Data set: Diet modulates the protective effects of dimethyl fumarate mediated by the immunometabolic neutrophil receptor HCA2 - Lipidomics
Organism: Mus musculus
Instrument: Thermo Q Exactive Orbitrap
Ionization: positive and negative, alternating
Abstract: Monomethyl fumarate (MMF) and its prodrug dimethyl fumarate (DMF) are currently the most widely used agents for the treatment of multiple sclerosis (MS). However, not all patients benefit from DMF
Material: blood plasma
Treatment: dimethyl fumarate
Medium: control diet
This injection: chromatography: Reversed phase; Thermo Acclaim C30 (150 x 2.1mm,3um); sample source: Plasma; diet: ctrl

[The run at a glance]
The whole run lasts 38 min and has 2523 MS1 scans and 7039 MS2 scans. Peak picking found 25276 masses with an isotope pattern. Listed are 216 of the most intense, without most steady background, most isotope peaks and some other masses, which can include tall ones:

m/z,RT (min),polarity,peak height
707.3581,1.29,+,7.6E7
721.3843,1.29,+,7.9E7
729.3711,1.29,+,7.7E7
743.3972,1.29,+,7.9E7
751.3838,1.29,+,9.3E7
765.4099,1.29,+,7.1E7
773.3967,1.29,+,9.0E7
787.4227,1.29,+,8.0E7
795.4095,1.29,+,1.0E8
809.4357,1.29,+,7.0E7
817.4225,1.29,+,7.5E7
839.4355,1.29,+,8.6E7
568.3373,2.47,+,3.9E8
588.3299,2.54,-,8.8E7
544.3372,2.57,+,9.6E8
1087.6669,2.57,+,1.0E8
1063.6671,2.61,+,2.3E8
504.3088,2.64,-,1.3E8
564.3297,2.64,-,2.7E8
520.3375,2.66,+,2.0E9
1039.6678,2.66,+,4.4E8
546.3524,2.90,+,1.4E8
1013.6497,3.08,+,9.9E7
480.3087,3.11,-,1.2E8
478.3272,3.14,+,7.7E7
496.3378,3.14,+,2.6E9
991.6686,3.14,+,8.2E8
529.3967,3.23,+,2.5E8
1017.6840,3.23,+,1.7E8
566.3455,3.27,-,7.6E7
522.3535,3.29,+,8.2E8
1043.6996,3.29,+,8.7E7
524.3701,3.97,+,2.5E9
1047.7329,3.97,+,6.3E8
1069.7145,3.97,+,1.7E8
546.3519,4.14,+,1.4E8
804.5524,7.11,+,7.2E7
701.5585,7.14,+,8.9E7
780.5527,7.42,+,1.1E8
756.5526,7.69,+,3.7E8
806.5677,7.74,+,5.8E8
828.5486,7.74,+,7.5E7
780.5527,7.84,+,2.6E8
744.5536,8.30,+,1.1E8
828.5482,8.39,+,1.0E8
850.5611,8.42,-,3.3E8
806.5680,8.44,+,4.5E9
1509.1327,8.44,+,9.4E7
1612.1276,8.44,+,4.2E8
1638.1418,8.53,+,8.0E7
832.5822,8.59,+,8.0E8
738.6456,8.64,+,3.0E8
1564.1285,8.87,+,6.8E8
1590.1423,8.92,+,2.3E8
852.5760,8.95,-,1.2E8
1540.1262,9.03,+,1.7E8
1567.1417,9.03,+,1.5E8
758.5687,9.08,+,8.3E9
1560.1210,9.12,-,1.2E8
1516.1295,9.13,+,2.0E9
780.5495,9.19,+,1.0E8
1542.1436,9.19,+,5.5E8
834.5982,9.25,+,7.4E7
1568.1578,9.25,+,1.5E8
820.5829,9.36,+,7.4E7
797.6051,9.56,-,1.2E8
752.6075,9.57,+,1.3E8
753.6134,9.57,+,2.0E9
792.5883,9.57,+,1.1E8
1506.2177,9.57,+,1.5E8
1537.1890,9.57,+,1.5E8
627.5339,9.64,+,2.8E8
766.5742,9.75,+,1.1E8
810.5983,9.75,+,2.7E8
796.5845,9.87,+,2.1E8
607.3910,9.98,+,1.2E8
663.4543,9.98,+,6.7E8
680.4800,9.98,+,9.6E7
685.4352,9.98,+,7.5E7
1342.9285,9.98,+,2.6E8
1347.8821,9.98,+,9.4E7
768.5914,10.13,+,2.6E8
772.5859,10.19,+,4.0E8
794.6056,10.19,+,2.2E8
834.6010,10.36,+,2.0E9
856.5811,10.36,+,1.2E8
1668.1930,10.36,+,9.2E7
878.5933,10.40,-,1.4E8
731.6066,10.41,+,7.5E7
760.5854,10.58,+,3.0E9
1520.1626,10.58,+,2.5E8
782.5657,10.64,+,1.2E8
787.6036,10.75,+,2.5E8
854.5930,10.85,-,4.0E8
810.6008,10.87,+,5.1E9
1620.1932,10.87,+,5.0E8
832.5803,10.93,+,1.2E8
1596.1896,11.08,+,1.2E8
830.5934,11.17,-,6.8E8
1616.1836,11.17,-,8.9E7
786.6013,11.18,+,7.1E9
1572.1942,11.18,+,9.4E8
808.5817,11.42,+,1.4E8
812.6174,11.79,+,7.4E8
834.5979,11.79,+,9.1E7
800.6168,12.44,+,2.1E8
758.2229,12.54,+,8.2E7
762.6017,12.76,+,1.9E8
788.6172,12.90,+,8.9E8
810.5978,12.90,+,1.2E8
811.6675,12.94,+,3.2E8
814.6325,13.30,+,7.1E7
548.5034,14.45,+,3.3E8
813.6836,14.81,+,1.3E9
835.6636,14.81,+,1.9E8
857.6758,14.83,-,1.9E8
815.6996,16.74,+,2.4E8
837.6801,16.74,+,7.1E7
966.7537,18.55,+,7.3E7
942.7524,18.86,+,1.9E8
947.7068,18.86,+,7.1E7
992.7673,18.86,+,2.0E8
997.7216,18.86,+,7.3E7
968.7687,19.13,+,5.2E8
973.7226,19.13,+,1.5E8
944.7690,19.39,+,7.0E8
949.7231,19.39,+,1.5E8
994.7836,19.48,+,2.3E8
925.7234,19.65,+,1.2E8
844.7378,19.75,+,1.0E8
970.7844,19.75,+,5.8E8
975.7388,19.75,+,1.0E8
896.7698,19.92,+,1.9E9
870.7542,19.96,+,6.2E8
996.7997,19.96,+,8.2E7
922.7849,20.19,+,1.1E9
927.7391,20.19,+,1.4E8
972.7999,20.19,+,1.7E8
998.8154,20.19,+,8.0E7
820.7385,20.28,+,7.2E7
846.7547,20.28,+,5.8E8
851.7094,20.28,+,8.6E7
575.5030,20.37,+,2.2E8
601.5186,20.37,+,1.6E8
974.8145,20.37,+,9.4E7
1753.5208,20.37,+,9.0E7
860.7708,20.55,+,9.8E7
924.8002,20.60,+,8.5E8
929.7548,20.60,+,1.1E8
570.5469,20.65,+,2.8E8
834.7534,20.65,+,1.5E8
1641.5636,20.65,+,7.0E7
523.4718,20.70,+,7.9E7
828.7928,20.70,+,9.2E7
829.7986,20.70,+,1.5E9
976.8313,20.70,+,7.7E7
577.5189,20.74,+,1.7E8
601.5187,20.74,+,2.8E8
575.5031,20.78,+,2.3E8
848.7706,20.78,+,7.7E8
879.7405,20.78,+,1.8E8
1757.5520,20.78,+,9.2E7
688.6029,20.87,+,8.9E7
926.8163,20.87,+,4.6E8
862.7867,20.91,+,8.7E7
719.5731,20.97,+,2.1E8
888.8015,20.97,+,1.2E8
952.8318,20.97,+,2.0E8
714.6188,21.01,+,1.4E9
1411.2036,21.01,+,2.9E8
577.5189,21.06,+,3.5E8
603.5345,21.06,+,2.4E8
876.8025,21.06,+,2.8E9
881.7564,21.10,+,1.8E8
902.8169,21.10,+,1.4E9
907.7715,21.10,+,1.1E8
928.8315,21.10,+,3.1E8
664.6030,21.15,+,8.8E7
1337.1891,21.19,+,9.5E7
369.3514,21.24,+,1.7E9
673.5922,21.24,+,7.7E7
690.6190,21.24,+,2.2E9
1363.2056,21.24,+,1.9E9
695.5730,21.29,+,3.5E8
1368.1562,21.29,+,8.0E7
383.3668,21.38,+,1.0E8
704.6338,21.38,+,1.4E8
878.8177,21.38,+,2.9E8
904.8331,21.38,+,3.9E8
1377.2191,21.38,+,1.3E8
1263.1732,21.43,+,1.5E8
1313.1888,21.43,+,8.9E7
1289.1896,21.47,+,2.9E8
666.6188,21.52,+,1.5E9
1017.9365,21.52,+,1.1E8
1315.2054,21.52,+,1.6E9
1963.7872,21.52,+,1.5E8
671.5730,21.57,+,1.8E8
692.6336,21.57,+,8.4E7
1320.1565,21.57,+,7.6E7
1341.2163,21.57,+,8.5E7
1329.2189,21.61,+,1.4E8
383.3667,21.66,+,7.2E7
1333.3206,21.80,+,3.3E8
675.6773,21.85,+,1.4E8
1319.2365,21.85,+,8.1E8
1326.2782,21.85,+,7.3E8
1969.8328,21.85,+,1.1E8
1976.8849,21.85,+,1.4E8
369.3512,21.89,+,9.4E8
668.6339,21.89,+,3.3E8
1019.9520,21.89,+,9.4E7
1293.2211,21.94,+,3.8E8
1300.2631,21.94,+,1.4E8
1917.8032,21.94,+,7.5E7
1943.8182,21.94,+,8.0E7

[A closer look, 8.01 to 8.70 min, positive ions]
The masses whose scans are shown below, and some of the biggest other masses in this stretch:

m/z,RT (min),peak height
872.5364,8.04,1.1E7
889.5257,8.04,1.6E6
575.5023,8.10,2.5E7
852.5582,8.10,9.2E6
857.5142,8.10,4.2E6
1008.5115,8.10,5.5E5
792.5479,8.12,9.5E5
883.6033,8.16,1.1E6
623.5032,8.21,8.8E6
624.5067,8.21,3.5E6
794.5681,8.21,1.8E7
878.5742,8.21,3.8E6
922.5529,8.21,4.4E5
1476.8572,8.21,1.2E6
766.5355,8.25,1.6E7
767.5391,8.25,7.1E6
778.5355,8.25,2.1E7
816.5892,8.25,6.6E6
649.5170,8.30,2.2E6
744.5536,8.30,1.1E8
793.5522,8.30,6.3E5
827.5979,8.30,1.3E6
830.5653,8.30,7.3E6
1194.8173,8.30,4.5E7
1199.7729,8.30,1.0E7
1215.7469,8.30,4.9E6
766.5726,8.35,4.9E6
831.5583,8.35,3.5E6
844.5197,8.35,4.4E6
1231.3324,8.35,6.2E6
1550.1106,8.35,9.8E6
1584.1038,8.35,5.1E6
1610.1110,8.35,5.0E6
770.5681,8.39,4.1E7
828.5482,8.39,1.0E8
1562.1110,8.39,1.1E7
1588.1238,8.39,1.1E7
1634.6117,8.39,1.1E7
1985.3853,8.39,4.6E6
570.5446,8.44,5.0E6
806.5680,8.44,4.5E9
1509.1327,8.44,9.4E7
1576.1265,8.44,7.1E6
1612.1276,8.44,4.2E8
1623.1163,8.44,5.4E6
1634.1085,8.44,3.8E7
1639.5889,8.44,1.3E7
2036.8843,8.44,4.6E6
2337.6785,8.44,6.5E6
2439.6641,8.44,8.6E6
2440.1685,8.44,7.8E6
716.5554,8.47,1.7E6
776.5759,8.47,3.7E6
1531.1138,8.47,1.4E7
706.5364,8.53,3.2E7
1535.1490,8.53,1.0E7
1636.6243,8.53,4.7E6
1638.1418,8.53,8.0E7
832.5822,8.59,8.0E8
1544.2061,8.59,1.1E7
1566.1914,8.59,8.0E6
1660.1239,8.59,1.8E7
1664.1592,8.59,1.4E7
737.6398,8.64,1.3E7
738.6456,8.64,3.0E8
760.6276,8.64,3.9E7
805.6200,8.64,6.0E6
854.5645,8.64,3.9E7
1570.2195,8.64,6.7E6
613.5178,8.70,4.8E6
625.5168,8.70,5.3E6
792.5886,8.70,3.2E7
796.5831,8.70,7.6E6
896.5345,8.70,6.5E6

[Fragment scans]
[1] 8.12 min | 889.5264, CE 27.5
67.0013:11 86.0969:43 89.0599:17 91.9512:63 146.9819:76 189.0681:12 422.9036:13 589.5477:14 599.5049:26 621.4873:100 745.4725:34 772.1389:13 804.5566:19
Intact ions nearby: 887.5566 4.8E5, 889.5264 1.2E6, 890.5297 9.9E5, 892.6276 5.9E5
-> By mass alone: 89.0599 C4H9O2+, 86.0969 C5H12N+. Possible markers: 89.0599 (polyethylene glycol unit), 86.0969 (leucine or isoleucine immonium).

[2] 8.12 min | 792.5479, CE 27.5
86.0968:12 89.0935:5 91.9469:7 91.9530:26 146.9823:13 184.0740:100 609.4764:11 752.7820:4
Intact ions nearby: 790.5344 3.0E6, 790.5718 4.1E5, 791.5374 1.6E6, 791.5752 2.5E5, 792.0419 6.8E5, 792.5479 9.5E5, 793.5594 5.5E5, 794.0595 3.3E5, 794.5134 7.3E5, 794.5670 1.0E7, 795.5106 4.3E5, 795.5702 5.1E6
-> Best ion formula, uncertain: C45H79NO8P+.
Assigned peaks:
- m/z 86.0968 C5H12N+
- m/z 184.0740 C5H15NO4P+

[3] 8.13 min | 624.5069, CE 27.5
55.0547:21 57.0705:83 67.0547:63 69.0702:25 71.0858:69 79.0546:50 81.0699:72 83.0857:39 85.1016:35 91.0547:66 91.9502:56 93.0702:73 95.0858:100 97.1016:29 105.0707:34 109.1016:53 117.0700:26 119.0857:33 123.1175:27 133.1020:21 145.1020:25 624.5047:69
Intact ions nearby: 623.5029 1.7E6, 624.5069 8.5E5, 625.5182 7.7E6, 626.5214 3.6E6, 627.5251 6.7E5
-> By mass alone: 145.1020 C11H13+, 133.1020 C10H13+, 123.1175 C9H15+, 119.0857 C9H11+, 117.0700 C9H9+, 109.1016 C8H13+, 105.0707 C8H9+, 97.1016 C7H13+, 95.0858 C7H11+, 93.0702 C7H9+, 91.0547 C7H7+, 85.1016 C6H13+, 83.0857 C6H11+, 81.0699 C6H9+, 79.0546 C6H7+, 71.0858 C5H11+, 69.0702 C5H9+, 67.0547 C5H7+, 57.0705 C4H9+, 55.0547 C4H7+. Possible markers: 91.0547 (benzyl or tropylium).

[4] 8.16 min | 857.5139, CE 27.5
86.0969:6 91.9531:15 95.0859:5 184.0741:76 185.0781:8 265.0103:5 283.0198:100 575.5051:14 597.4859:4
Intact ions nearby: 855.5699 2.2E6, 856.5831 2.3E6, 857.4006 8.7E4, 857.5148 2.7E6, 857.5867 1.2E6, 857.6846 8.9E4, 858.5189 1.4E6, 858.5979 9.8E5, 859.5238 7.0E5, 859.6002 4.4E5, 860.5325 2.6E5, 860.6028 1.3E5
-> By mass alone: 95.0859 C7H11+, 86.0969 C5H12N+.

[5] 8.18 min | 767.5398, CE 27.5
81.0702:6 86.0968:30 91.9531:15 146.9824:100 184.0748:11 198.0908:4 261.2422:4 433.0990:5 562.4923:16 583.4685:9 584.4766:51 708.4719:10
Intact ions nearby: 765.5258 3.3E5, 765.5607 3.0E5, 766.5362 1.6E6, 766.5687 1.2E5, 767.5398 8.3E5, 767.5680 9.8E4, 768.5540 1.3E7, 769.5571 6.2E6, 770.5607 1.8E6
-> Best ion formula, uncertain: C41H78NNaO8P+.

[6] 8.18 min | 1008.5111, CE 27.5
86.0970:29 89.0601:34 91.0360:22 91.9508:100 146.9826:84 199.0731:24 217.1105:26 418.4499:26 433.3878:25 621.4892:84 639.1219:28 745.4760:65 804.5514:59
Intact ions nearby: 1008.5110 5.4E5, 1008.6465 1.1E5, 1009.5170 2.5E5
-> By mass alone: 89.0601 C4H9O2+, 86.0970 C5H12N+. Possible markers: 89.0601 (polyethylene glycol unit), 86.0970 (leucine or isoleucine immonium).

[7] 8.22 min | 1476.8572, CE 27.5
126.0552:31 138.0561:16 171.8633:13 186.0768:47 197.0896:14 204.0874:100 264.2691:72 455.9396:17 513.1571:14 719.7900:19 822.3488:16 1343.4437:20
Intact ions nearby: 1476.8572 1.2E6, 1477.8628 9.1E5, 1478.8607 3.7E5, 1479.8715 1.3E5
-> Ion C73H126N3O27+, likely [M+H]+ of C73H125N3O27; structure open.
Assigned peaks:
- m/z 126.0552 C6H8NO2+
- m/z 138.0561 C7H8NO2+
- m/z 186.0768 C8H12NO4+
- m/z 204.0874 C8H14NO5+
- m/z 264.2691 C18H34N+

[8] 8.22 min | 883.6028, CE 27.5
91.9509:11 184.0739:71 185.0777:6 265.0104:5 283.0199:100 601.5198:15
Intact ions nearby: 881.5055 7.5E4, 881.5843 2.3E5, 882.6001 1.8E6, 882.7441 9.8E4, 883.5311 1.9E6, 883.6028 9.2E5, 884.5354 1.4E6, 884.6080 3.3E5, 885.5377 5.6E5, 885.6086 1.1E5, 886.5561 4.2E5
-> [M+H]+ of PC 44:10, C52H84NO8P. What was isolated is the M+1 isotope of that ion. The spectrum may be mixed.

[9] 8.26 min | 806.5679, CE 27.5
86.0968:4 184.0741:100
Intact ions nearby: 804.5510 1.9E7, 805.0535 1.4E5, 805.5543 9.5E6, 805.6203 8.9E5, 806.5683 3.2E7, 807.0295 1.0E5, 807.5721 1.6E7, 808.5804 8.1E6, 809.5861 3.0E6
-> Lipid: PC 38:6 (C46H80NO8P, [M+H]+). Sum composition; the individual chains are not resolved.
Assigned peaks:
- m/z 86.0968 C5H12N+
- m/z 184.0741 C5H15NO4P+

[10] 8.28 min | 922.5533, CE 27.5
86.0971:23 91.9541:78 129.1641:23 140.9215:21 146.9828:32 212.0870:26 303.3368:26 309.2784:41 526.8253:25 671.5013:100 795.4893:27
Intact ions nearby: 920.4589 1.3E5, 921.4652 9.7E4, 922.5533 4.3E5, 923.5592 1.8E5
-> By mass alone: 129.1641 C9H21+, 86.0971 C5H12N+. Possible markers: 86.0971 (leucine or isoleucine immonium).

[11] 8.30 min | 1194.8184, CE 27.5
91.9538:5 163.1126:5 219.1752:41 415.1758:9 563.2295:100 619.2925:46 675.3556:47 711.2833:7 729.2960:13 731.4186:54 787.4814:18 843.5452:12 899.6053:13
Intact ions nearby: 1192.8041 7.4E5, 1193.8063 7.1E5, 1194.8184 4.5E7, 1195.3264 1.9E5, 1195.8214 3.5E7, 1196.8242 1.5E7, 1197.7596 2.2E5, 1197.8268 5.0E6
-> Best ion formula, uncertain: C73H112NO12+.
Assigned peaks:
- m/z 163.1126 C11H15O+
- m/z 219.1752 C15H23O+
- m/z 415.1758 C23H27O7+
- m/z 675.3556 C40H51O9+
- m/z 729.2960 C41H45O12+
- m/z 731.4186 C44H59O9+
- m/z 787.4814 C48H67O9+
- m/z 843.5452 C52H75O9+
- m/z 899.6053 C56H83O9+

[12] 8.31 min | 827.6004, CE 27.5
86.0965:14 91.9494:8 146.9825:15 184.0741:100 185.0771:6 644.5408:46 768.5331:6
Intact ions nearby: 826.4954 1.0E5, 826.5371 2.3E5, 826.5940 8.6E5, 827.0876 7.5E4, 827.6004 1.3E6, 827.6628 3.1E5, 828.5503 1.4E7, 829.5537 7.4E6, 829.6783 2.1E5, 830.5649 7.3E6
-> Likely the lipid PC 38:4;O (C46H84NO9P, [M+H]+). What was isolated is the M+1 isotope of that ion.

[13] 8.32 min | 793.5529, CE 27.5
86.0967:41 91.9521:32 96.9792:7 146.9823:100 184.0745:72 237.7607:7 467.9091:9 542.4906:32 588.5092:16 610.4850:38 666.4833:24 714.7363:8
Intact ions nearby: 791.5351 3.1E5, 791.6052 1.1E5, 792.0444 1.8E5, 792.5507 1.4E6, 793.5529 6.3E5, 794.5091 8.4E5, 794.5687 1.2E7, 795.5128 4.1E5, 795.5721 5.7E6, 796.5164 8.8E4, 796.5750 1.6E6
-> Best ion formula, uncertain: C45H79NO8P+. What was isolated is the M+1 isotope of that ion.

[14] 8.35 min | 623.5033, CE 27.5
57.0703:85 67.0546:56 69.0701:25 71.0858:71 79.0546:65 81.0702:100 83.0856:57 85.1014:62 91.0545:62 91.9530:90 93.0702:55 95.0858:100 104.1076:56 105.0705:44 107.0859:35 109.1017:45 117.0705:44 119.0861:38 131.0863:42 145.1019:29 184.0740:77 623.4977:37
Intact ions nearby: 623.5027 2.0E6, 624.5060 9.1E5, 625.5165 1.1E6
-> By mass alone: 145.1019 C11H13+, 131.0863 C10H11+, 119.0861 C9H11+, 117.0705 C9H9+, 109.1017 C8H13+, 107.0859 C8H11+, 105.0705 C8H9+, 104.1076 C5H14NO+, 95.0858 C7H11+, 93.0702 C7H9+, 91.0545 C7H7+, 85.1014 C6H13+, 83.0856 C6H11+, 81.0702 C6H9+, 79.0546 C6H7+, 71.0858 C5H11+, 69.0701 C5H9+, 67.0546 C5H7+, 57.0703 C4H9+. Possible markers: 104.1076 (choline), 91.0545 (benzyl or tropylium).

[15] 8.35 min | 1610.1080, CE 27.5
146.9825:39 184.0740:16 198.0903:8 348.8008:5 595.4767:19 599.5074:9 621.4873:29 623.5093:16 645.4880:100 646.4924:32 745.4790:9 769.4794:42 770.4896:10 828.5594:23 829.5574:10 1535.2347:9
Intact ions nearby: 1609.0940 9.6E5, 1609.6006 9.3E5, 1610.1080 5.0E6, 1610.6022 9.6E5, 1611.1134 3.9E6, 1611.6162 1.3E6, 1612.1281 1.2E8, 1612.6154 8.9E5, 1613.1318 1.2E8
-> Best ion formula, uncertain: C90H160N2NaO16P2+. This ion alone may not settle the call. Much of the strong signal is not assigned to this ion.

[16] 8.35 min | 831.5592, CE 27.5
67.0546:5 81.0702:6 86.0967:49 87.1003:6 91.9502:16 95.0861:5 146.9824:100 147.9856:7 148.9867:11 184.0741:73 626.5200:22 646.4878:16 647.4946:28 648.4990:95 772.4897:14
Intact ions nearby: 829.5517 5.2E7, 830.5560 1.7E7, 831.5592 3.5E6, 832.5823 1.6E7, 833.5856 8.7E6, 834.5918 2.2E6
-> Losses from the precursor: C3H9N to 772.4897. By mass alone: 86.0967 C5H12N+, 81.0702 C6H9+.

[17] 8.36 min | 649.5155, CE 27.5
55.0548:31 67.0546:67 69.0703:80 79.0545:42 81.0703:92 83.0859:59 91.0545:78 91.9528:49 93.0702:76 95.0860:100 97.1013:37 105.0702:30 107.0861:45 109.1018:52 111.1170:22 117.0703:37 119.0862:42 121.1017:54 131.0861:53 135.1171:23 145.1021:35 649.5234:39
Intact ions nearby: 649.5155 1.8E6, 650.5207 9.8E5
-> Ion C43H69O4+, likely [M+H-H2O]+ of C43H70O5; structure open. Class: Glycerolipids.
Assigned peaks:
- m/z 55.0548 C4H7+
- m/z 67.0546 C5H7+
- m/z 69.0703 C5H9+
- m/z 79.0545 C6H7+
- m/z 81.0703 C6H9+
- m/z 83.0859 C6H11+
- m/z 91.0545 C7H7+
- m/z 93.0702 C7H9+
- m/z 95.0860 C7H11+
- m/z 97.1013 C7H13+
- m/z 105.0702 C8H9+
- m/z 107.0861 C8H11+
- m/z 109.1018 C8H13+
- m/z 111.1170 C8H15+
- m/z 117.0703 C9H9+
- m/z 119.0862 C9H11+
- m/z 121.1017 C9H13+
- m/z 131.0861 C10H11+
- m/z 135.1171 C10H15+
- m/z 145.1021 C11H13+
- m/z 649.5234 C43H69O4+ (precursor)

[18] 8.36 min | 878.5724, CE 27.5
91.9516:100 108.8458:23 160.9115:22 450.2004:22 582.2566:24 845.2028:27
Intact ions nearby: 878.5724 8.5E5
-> Best ion formula, uncertain: C50H82NNaO8P+. This scan alone may not settle the call. Much of the strong signal is not assigned to this ion.

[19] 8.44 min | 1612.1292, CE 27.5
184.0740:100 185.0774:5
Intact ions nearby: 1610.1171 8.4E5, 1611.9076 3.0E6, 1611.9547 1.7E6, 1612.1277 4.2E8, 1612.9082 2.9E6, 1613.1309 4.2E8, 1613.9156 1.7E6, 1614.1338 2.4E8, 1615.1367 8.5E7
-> Appears at about the same time as scan 9, and the two masses fit one molecule, C46H80NO8P, as [M+H]+ there and [2M+H]+ here. Likely the lipid PC 38:6 (C46H80NO8P, [2M+H]+). This ion alone may not settle the call.
Assigned peaks:
- m/z 184.0740 C5H15NO4P+

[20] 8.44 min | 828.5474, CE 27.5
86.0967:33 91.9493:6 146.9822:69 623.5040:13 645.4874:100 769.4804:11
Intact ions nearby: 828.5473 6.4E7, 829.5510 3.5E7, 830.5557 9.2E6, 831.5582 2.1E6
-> Elutes with scan 9, and together they fit one molecule, C46H80NO8P, as [M+H]+ there and [M+Na]+ here. The ion is then C46H80NNaO8P+.
Assigned peaks:
- m/z 86.0967 C5H12N+
- m/z 146.9822 C2H5NaO4P+
- m/z 769.4804 C43H71NaO8P+ (C3H9N lost)

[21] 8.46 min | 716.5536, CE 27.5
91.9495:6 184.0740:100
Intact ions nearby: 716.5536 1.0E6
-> Tentatively the lipid PC O-32:2 (C40H78NO7P, [M+H]+). This scan alone may not settle the call.
Assigned peaks:
- m/z 184.0740 C5H15NO4P+

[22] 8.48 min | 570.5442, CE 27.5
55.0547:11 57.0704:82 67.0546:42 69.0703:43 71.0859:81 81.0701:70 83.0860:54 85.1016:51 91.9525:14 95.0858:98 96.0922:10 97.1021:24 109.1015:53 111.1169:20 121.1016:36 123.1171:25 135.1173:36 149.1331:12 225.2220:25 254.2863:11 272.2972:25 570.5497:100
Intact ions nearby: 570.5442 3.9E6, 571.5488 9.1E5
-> Formula candidates: C35H72NO4+, score 0.83. Under C35H72NO4+: fragment formulas: 272.2972 C17H38NO+, 254.2863 C17H36N+, 225.2220 C15H29O+, 149.1331 C11H17+, 135.1173 C10H15+, 123.1171 C9H15+, 121.1016 C9H13+, 111.1169 C8H15+, 109.1015 C8H13+, 97.1021 C7H13+, 95.0858 C7H11+, 85.1016 C6H13+, 83.0860 C6H11+, 81.0701 C6H9+, 71.0859 C5H11+, 69.0703 C5H9+, 67.0546 C5H7+, 57.0704 C4H9+, 55.0547 C4H7+.

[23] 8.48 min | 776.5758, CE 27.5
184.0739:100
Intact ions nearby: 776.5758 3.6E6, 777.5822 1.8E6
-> Likely the lipid PC 34:1;O (C42H82NO9P, [M+H]+).
Assigned peaks:
- m/z 184.0739 C5H15NO4P+

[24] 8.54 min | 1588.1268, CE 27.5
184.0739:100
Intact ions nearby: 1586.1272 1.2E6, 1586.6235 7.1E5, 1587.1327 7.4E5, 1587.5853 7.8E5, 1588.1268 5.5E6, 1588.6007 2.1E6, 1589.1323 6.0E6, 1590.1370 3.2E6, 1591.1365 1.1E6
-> Best ion formula, uncertain: C90H161N2O16P2+.
Assigned peaks:
- m/z 184.0739 C5H15NO4P+

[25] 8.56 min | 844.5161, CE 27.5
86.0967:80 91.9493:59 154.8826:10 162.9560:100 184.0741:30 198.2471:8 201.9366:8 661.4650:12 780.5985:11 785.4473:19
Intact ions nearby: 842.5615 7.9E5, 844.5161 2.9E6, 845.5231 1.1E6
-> Losses from the precursor: C3H9N to 785.4473. By mass alone: 86.0967 C5H12N+.

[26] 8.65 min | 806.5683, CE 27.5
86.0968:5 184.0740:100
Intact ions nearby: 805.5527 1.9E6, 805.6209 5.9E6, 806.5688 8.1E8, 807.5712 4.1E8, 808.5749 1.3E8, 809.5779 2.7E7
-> [M+H]+ of PC 38:6, C46H80NO8P (rule-based lipid annotation). Sum composition; the individual chains are not resolved.
Assigned peaks:
- m/z 86.0968 C5H12N+
- m/z 184.0740 C5H15NO4P+

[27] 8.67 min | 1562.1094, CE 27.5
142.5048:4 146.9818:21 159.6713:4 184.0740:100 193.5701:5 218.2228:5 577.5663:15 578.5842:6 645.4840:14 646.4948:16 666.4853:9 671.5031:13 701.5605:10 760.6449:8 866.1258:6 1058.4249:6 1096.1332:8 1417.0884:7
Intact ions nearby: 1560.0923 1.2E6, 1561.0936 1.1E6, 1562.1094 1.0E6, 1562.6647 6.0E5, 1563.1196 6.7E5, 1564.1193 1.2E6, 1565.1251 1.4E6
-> Best ion formula, uncertain: C86H160N2NaO16P2+.
Assigned peaks:
- m/z 146.9818 C2H5NaO4P+

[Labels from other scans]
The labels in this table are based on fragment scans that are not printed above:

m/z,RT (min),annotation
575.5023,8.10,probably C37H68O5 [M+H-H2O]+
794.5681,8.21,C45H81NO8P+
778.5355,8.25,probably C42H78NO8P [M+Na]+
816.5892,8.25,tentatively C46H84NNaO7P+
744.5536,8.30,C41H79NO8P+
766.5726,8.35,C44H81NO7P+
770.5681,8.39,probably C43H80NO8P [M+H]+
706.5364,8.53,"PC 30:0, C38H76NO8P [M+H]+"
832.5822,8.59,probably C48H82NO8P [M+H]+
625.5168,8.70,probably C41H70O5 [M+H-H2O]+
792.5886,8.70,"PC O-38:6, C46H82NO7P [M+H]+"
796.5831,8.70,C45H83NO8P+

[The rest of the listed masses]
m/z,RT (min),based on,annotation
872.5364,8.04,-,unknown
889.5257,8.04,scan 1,unknown
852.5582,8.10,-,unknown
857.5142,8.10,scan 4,unknown
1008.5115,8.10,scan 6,unknown
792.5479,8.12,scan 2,tentatively C45H79NO8P+
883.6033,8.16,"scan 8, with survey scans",probably an isotope peak of 882.5978
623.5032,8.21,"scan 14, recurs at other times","unknown (perhaps background, or a peak's tail)"
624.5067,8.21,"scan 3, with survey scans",probably an isotope peak of 623.5032
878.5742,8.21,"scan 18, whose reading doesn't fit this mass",unknown
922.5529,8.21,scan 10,unknown
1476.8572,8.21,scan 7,probably C73H125N3O27 [M+H]+
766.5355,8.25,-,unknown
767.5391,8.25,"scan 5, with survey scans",probably an isotope peak of 766.5355
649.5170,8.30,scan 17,probably C43H70O5 [M+H-H2O]+
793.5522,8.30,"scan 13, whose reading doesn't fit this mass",unknown
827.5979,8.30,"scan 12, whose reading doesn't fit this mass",unknown
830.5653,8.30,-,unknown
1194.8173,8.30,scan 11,"tentatively C73H112NO12+, which with 1199.7729 and 1215.7469 fits [M+NH4]+ of C73H108O12"
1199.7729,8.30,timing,probably [M+Na]+ of the molecule that gives 1194.8173 (tentatively C73H108O12)
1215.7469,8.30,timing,probably [M+K]+ of the molecule that gives 1194.8173 (tentatively C73H108O12)
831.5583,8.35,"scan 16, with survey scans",probably an isotope peak of 828.5482
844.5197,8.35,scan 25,unknown
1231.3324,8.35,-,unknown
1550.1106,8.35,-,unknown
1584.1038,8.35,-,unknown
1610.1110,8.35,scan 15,tentatively C90H160N2NaO16P2+ (the spectrum may be mixed)
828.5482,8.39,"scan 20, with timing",probably [M+Na]+ of the molecule that gives 806.5680 (PC 38:6)
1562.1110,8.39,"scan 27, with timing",probably [2M+Na]+ of the molecule that gives 770.5681 (C43H80NO8P)
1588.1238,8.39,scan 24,tentatively C90H161N2O16P2+
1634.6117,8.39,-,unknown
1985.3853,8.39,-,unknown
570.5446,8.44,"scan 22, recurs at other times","unknown (perhaps background, or a peak's tail)"
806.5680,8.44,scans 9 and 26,"PC 38:6, C46H80NO8P [M+H]+"
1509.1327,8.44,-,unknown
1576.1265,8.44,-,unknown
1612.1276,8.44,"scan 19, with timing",probably [2M+H]+ of the molecule that gives 806.5680 (PC 38:6)
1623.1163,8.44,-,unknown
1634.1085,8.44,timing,probably [2M+Na]+ of the molecule that gives 806.5680 (PC 38:6)
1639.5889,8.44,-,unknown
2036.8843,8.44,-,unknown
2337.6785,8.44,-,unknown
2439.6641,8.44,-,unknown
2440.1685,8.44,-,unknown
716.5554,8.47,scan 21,"tentatively PC O-32:2, C40H78NO7P [M+H]+"
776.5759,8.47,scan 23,"likely PC 34:1;O, C42H82NO9P [M+H]+"
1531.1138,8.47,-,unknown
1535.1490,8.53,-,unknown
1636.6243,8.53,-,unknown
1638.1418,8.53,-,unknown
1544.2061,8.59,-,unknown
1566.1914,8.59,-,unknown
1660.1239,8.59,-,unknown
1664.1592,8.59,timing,probably [2M+H]+ of the molecule that gives 832.5822 (C48H82NO8P)
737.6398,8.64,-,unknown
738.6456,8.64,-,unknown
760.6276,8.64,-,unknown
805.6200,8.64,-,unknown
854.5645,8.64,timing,probably [M+Na]+ of the molecule that gives 832.5822 (C48H82NO8P)
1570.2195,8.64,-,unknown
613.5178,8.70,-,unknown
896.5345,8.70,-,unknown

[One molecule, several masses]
- At 8.30 min, 3 masses probably come from one molecule, C73H108O12: 1194.8173 [M+NH4]+, 1199.7729 [M+Na]+ and 1215.7469 [M+K]+.
- At 8.39 min, 2 masses probably come from one molecule, C43H80NO8P: 770.5681 [M+H]+ and 1562.1110 [2M+Na]+.
- At 8.44 min, 4 masses probably come from one molecule, PC 38:6 (C46H80NO8P): 806.5680 [M+H]+, 828.5482 [M+Na]+, 1612.1276 [2M+H]+ and 1634.1085 [2M+Na]+.
- At 8.59 min, 3 masses probably come from one molecule, C48H82NO8P: 832.5822 [M+H]+, 854.5645 [M+Na]+ and 1664.1592 [2M+H]+.